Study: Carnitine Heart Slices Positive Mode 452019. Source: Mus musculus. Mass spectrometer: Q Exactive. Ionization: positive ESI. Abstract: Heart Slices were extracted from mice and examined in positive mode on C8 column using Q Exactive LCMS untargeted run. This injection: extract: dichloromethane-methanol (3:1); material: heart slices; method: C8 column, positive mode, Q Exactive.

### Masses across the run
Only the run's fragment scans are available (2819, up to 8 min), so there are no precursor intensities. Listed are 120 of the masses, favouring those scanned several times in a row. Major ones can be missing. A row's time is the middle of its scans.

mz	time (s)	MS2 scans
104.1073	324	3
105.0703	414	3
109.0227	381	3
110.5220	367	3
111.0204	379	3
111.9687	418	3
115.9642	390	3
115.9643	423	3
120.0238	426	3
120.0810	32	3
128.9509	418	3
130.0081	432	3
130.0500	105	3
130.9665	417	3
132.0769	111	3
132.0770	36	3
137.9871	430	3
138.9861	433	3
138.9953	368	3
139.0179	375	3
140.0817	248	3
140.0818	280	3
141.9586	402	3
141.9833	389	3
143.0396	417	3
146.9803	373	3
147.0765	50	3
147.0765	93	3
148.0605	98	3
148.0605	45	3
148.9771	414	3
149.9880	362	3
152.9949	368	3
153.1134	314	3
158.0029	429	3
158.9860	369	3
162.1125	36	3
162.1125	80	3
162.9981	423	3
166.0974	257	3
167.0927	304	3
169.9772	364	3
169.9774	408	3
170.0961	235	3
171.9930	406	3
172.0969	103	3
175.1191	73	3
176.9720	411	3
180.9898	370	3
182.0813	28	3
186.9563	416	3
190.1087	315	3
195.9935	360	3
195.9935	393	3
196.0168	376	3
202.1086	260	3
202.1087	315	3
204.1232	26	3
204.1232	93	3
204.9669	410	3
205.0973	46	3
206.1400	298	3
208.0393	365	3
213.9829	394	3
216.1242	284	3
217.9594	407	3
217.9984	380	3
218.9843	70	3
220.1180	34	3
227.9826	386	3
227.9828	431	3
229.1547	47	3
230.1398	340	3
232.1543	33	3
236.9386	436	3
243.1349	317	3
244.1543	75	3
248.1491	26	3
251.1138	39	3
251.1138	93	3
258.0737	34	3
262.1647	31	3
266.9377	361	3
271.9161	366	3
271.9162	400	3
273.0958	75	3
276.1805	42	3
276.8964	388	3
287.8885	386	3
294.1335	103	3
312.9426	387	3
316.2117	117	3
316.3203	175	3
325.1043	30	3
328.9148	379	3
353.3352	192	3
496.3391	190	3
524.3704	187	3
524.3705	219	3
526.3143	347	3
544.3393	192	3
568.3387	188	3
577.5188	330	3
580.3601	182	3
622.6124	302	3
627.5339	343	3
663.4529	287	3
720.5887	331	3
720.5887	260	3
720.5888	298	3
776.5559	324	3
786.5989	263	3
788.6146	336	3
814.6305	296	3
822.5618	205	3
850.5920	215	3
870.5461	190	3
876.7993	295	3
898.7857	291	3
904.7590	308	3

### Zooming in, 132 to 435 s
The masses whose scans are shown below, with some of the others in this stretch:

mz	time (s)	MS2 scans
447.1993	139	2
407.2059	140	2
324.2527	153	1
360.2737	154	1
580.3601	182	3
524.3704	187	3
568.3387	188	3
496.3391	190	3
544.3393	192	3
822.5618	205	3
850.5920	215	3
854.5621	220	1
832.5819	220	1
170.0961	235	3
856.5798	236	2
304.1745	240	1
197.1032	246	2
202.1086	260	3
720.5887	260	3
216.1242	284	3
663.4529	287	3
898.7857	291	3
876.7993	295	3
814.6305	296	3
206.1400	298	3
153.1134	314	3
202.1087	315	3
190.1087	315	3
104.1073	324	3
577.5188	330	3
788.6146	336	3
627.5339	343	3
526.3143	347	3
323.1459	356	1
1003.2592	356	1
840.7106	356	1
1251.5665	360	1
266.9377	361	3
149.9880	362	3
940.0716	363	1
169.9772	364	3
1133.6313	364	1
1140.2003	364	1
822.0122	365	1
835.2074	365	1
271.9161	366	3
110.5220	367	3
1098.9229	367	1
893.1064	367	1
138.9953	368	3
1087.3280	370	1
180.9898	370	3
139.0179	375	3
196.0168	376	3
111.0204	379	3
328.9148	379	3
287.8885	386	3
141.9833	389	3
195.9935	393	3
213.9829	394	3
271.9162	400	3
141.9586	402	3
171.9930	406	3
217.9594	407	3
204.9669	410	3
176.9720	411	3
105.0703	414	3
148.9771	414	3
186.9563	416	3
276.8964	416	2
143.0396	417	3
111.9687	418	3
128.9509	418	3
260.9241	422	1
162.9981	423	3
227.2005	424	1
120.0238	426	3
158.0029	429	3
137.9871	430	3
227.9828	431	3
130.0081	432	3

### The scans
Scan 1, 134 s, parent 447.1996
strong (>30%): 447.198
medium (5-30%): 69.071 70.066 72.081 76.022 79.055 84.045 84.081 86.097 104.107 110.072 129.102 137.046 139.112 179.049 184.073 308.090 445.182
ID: By mass alone: 110.072 C5H8N3+, 104.107 C5H14NO+, 86.097 C5H12N+, 84.081 C5H10N+, 84.045 C4H6NO+, 79.055 C6H7+, 72.081 C4H10N+, 70.066 C4H8N+, 69.071 C5H9+. Formula: undetermined. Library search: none.

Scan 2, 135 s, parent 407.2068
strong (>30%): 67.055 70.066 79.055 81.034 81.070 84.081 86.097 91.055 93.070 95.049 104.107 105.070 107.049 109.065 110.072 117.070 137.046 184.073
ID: By mass alone: 117.070 C9H9+, 110.072 C5H8N3+, 109.065 C7H9O+, 107.049 C7H7O+, 105.070 C8H9+, 104.107 C5H14NO+, 95.049 C6H7O+, 93.070 C7H9+, 91.055 C7H7+, 86.097 C5H12N+, 84.081 C5H10N+, 81.070 C6H9+, 81.034 C5H5O+, 79.055 C6H7+, 70.066 C4H8N+, 67.055 C5H7+. Formula: undetermined. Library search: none.

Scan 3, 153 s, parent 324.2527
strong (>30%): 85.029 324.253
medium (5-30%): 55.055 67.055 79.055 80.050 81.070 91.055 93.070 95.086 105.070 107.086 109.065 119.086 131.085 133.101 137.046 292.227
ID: Composition C19H34NO3+; not identified further. Confidence 1.00.
Peak assignments:
- 55.055 C4H7+
- 67.055 C5H7+
- 79.055 C6H7+
- 80.050 C5H6N+
- 81.070 C6H9+
- 85.029 C4H5O2+
- 91.055 C7H7+
- 93.070 C7H9+
- 95.086 C7H11+
- 105.070 C8H9+
- 107.086 C8H11+
- 109.065 C7H9O+
- 119.086 C9H11+
- 131.085 C10H11+
- 133.101 C10H13+
- 292.227 C18H30NO2+ (loss of CH4O)
- 324.253 C19H34NO3+ (precursor)

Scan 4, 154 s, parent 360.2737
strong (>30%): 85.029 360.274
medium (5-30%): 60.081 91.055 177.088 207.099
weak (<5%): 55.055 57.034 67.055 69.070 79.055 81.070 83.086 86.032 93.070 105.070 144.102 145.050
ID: Level 3: CAR 12:0;O | C19H37NO5 | [M+H]+.
Peak assignments:
- 60.081 C3H10N+
- 79.055 C6H7+
- 81.070 C6H9+
- 85.029 C4H5O2+
- 91.055 C7H7+
- 93.070 C7H9+
- 360.274 C19H38NO5+ (precursor)

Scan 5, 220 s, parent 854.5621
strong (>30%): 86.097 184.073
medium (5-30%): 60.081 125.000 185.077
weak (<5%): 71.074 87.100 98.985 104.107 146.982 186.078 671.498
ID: Ion formula probably C48H82NNaO8P+. Another ion of the same compound would help confirm this. Confidence 0.80.
Peak assignments:
- 60.081 C3H10N+
- 86.097 C5H12N+

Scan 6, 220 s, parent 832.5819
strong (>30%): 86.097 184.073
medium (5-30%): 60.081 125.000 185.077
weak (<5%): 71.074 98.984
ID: phosphatidylcholine; PC 40:7; C48H82NO8P; [M+H]+. Sum composition; the individual chains are not resolved.
Peak assignments:
- 60.081 C3H10N+
- 86.097 C5H12N+
- 125.000 C2H6O4P+
- 184.073 C5H15NO4P+

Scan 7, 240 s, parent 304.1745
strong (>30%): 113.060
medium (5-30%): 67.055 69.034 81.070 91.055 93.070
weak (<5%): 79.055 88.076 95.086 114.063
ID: [M+NH4]+ of C14H22O6, probably C=C(C)C(=O)OCCOCCOCCOC(=O)C(=C)C. Confidence 0.73. Class: Carboxylic acids and derivatives.
Possible structures for C14H22O6 [M+NH4]+ (probability):
- C=C(C)C(=O)OCCOCCOCCOC(=O)C(=C)C, p=73%
- not listed, p=27%
Peak assignments:
- 67.055 C5H7+
- 69.034 C4H5O+ (piece *C(=O)C(=C)C)
- 81.070 C6H9+
- 91.055 C7H7+
- 93.070 C7H9+
- 113.060 C6H9O2+ (piece *CCOC(=O)C(=C)C)

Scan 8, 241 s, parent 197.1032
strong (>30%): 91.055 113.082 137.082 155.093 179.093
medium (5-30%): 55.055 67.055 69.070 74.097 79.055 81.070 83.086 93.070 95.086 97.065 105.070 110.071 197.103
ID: C8H13N4O2+; most likely C8H12N4O2 as [M+H]+. No structure assigned. This scan alone may not settle the call. Confidence 0.71.
Possible structures for C8H12N4O2 [M+H]+ (probability):
- 1-[4-amino-5-(2-oxopropyl)-1,2,4-triazol-3-yl]propan-2-one, CC(=O)Cc1nnc(CC(C)=O)n1N, p=9%
- CC(=O)Nc1c(N)n2n(c1=O)CCC2 (in silico), p=3%
- not listed, p=88%
Peak assignments:
- 55.055 C4H7+
- 67.055 C5H7+
- 69.070 C5H9+
- 79.055 C6H7+
- 81.070 C6H9+
- 83.086 C6H11+
- 97.065 C6H9O+
- 110.071 C5H8N3+ (loss of C3H5NO2)
- 113.082 C4H9N4+ (loss of C4H4O2)
- 137.082 C6H9N4+ (loss of C2H4O2)
- 155.093 C6H11N4O+ (loss of C2H2O)
- 179.093 C8H11N4O+ (loss of H2O)
- 197.103 C8H13N4O2+ (precursor)

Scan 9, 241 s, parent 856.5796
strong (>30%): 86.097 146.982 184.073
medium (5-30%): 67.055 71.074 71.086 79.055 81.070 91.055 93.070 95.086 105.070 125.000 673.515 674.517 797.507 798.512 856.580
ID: Ion formula probably C48H84NNaO8P+. Confidence 0.87. Class: Glycerophospholipids. This scan alone may not settle the call.
Peak assignments:
- 67.055 C5H7+
- 71.086 C5H11+
- 79.055 C6H7+
- 81.070 C6H9+
- 86.097 C5H12N+
- 91.055 C7H7+
- 93.070 C7H9+
- 95.086 C7H11+
- 105.070 C8H9+
- 146.982 C2H5NaO4P+
- 856.580 C48H84NNaO8P+ (precursor)

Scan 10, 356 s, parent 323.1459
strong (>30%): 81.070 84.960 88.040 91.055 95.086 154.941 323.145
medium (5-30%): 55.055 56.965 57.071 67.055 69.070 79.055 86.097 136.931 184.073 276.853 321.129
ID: By mass alone: 95.086 C7H11+, 91.055 C7H7+, 88.040 C3H6NO2+, 86.097 C5H12N+, 81.070 C6H9+, 79.055 C6H7+, 69.070 C5H9+, 67.055 C5H7+, 57.071 C4H9+, 55.055 C4H7+. Formula: undetermined. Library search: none.

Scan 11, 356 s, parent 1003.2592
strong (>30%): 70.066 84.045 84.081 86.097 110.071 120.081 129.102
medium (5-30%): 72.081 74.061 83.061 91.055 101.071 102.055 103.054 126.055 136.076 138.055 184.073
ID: By mass alone: 126.055 C6H8NO2+, 120.081 C8H10N+, 110.071 C5H8N3+, 103.054 C8H7+, 102.055 C4H8NO2+, 101.071 C4H9N2O+, 91.055 C7H7+, 86.097 C5H12N+, 84.081 C5H10N+, 84.045 C4H6NO+, 83.061 C4H7N2+, 74.061 C3H8NO+, 72.081 C4H10N+, 70.066 C4H8N+. Formula: undetermined. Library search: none.

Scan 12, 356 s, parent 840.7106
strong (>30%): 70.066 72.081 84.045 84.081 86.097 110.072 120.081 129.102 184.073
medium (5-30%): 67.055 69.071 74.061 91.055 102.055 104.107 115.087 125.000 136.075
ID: By mass alone: 120.081 C8H10N+, 115.087 C5H11N2O+, 110.072 C5H8N3+, 104.107 C5H14NO+, 102.055 C4H8NO2+, 91.055 C7H7+, 86.097 C5H12N+, 84.081 C5H10N+, 84.045 C4H6NO+, 74.061 C3H8NO+, 72.081 C4H10N+, 70.066 C4H8N+, 69.071 C5H9+, 67.055 C5H7+. Formula: undetermined. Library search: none.

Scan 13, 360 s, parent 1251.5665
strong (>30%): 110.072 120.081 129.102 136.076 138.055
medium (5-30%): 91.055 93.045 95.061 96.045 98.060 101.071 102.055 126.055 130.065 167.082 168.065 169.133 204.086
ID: By mass alone: 130.065 C9H8N+, 126.055 C6H8NO2+, 120.081 C8H10N+, 110.072 C5H8N3+, 102.055 C4H8NO2+, 101.071 C4H9N2O+, 98.060 C5H8NO+, 96.045 C5H6NO+, 95.061 C5H7N2+, 93.045 C5H5N2+, 91.055 C7H7+. Formula: undetermined. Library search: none.

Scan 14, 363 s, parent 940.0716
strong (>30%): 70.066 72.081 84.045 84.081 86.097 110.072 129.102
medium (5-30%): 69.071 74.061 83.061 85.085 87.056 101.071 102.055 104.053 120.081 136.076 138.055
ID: By mass alone: 138.055 C7H8NO2+, 136.076 C8H10NO+, 120.081 C8H10N+, 110.072 C5H8N3+, 102.055 C4H8NO2+, 101.071 C4H9N2O+, 87.056 C3H7N2O+, 86.097 C5H12N+, 84.081 C5H10N+, 84.045 C4H6NO+, 83.061 C4H7N2+, 74.061 C3H8NO+, 72.081 C4H10N+, 70.066 C4H8N+, 69.071 C5H9+. Formula: undetermined. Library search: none.

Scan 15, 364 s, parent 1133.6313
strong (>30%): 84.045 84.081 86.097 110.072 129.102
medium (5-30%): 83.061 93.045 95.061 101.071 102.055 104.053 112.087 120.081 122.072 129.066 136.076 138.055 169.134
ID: By mass alone: 169.134 C9H17N2O+, 138.055 C7H8NO2+, 129.066 C5H9N2O2+, 122.072 C6H8N3+, 120.081 C8H10N+, 112.087 C5H10N3+, 110.072 C5H8N3+, 102.055 C4H8NO2+, 101.071 C4H9N2O+, 95.061 C5H7N2+, 93.045 C5H5N2+, 86.097 C5H12N+, 84.081 C5H10N+, 84.045 C4H6NO+, 83.061 C4H7N2+. Formula: undetermined. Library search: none.

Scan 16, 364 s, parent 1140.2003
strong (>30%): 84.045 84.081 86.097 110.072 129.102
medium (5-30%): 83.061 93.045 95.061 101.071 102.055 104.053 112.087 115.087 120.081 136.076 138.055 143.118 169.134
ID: By mass alone: 138.055 C7H8NO2+, 120.081 C8H10N+, 115.087 C5H11N2O+, 112.087 C5H10N3+, 110.072 C5H8N3+, 102.055 C4H8NO2+, 101.071 C4H9N2O+, 95.061 C5H7N2+, 93.045 C5H5N2+, 86.097 C5H12N+, 84.081 C5H10N+, 84.045 C4H6NO+, 83.061 C4H7N2+. Formula: undetermined. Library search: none.

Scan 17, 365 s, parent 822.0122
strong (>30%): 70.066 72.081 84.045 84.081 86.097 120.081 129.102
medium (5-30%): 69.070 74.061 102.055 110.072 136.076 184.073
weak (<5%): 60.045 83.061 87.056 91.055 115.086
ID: By mass alone: 136.076 C8H10NO+, 120.081 C8H10N+, 110.072 C5H8N3+, 102.055 C4H8NO2+, 86.097 C5H12N+, 84.081 C5H10N+, 84.045 C4H6NO+, 74.061 C3H8NO+, 72.081 C4H10N+, 70.066 C4H8N+, 69.070 C5H9+. Formula: undetermined. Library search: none.

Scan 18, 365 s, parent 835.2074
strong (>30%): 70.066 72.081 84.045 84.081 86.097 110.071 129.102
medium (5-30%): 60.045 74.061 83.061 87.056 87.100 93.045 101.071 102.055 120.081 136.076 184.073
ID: By mass alone: 120.081 C8H10N+, 110.071 C5H8N3+, 102.055 C4H8NO2+, 101.071 C4H9N2O+, 93.045 C5H5N2+, 87.056 C3H7N2O+, 86.097 C5H12N+, 84.081 C5H10N+, 84.045 C4H6NO+, 83.061 C4H7N2+, 74.061 C3H8NO+, 72.081 C4H10N+, 70.066 C4H8N+, 60.045 C2H6NO+. Formula: undetermined. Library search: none.

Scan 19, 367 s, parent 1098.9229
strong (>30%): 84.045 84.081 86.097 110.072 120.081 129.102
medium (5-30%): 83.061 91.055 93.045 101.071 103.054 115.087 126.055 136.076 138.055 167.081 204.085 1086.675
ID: By mass alone: 120.081 C8H10N+, 115.087 C5H11N2O+, 110.072 C5H8N3+, 103.054 C8H7+, 101.071 C4H9N2O+, 93.045 C5H5N2+, 91.055 C7H7+, 86.097 C5H12N+, 84.081 C5H10N+, 84.045 C4H6NO+, 83.061 C4H7N2+. Formula: undetermined. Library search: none.

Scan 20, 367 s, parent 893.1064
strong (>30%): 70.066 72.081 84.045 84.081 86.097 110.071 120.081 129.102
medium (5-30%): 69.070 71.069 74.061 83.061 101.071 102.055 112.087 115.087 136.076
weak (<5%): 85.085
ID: By mass alone: 120.081 C8H10N+, 115.087 C5H11N2O+, 112.087 C5H10N3+, 110.071 C5H8N3+, 102.055 C4H8NO2+, 101.071 C4H9N2O+, 86.097 C5H12N+, 84.081 C5H10N+, 84.045 C4H6NO+, 83.061 C4H7N2+, 74.061 C3H8NO+, 72.081 C4H10N+, 70.066 C4H8N+, 69.070 C5H9+. Formula: undetermined. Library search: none.

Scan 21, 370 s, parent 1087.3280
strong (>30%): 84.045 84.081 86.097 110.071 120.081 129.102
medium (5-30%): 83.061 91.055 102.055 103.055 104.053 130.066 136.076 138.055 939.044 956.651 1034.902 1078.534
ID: By mass alone: 130.066 C9H8N+, 120.081 C8H10N+, 110.071 C5H8N3+, 103.055 C8H7+, 102.055 C4H8NO2+, 91.055 C7H7+, 86.097 C5H12N+, 84.081 C5H10N+, 84.045 C4H6NO+, 83.061 C4H7N2+. Formula: undetermined. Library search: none.

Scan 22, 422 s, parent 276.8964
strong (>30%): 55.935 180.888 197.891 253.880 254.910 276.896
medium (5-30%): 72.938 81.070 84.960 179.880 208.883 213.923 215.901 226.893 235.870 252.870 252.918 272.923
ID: Likely inorganic or metal-containing ion. Confidence 0.80.

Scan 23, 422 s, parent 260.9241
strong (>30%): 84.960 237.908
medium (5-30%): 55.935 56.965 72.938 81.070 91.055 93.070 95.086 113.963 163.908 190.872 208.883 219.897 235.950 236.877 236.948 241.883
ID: Likely inorganic or metal-containing ion. Confidence 0.65.

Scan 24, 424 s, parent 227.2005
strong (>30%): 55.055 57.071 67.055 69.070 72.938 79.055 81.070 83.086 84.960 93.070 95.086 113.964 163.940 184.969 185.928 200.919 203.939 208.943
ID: C14H27O2+; most likely C14H26O2 as [M+H]+. No structure assigned. Confidence 0.94.
Peak assignments:
- 55.055 C4H7+
- 57.071 C4H9+
- 67.055 C5H7+
- 69.070 C5H9+
- 79.055 C6H7+
- 81.070 C6H9+
- 83.086 C6H11+
- 93.070 C7H9+
- 95.086 C7H11+

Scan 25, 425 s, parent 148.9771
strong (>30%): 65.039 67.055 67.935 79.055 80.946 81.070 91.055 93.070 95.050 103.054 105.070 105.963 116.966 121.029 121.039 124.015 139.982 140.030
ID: Formula: undetermined. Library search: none.

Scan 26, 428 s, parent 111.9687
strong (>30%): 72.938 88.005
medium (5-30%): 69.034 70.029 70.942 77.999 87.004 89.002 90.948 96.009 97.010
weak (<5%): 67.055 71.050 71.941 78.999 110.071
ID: Formula: undetermined. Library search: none.

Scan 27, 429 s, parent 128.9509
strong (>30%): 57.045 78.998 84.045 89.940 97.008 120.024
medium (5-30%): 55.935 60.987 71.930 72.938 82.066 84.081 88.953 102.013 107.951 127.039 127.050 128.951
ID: Formula: undetermined. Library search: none.

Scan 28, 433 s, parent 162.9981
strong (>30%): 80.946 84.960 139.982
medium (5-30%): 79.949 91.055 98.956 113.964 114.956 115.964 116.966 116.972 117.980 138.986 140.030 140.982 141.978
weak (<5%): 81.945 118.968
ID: Likely inorganic or metal-containing ion. Confidence 0.80.

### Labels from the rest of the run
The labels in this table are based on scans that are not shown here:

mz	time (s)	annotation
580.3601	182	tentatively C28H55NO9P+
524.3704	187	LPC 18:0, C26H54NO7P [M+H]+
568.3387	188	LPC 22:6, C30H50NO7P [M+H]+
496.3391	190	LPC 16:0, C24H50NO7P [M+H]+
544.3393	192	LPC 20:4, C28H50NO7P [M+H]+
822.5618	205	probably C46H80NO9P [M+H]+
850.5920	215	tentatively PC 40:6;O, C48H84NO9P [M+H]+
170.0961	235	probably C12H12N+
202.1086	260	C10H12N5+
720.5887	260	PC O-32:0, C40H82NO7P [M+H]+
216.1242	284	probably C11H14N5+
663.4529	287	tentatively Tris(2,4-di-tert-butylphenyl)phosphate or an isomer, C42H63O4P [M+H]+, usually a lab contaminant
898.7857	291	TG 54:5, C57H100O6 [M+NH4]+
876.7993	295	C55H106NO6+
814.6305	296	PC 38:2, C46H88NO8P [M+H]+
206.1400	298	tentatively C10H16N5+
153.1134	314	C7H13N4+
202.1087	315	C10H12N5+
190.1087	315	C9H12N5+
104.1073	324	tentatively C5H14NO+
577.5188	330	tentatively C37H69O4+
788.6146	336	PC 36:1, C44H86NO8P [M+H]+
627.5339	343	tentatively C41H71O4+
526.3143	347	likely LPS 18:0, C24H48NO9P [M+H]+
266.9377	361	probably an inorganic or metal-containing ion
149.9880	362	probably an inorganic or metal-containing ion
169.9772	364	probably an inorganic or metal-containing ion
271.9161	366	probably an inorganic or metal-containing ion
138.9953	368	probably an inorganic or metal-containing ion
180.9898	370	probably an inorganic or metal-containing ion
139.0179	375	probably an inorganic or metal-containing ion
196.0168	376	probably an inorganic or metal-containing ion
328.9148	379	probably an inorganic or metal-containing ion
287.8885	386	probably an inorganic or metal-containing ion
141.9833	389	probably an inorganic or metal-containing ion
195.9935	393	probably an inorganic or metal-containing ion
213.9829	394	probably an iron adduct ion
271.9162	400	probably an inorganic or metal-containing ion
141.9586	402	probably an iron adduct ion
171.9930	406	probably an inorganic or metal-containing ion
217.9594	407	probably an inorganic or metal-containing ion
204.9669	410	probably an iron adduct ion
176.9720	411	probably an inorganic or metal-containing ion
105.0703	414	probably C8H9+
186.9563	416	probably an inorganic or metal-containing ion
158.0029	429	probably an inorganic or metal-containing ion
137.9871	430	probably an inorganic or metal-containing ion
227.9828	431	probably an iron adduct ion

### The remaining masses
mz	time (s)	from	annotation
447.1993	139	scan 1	not assigned
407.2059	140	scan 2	not assigned
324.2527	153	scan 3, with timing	probably [M+H-2H2O]+ of the molecule that gives 360.2737 (CAR 12:0;O)
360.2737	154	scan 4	CAR 12:0;O, C19H37NO5 [M+H]+
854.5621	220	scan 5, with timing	probably [M+Na]+ of the molecule that gives 832.5819 (PC 40:7)
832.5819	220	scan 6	PC 40:7, C48H82NO8P [M+H]+
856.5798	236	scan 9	tentatively C48H84NNaO8P+
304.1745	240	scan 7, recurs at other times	likely C=C(C)C(=O)OCCOCCOCCOC(=O)C(=C)C, C14H22O6 [M+NH4]+, usually a lab contaminant (perhaps background, or a peak's tail)
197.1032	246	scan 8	probably C8H12N4O2 [M+H]+
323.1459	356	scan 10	not assigned
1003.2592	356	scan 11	not assigned
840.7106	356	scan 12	not assigned
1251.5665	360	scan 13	not assigned
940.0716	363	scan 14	not assigned
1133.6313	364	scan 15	not assigned
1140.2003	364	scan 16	not assigned
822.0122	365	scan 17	not assigned
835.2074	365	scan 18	not assigned
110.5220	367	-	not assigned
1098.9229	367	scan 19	not assigned
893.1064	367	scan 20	not assigned
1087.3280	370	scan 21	not assigned
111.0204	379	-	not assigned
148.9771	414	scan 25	not assigned
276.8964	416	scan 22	probably an inorganic or metal-containing ion
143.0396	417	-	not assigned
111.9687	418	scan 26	not assigned
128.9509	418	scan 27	not assigned
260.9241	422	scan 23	probably an inorganic or metal-containing ion
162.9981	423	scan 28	probably an inorganic or metal-containing ion
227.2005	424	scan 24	probably C14H26O2 [M+H]+
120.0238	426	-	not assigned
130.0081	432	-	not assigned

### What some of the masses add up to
- At 154 s, 2 masses probably come from one molecule, CAR 12:0;O (C19H37NO5): 360.2737 [M+H]+ and 324.2527 [M+H-2H2O]+.
- At 220 s, 2 masses probably come from one molecule, PC 40:7 (C48H82NO8P): 832.5819 [M+H]+ and 854.5621 [M+Na]+.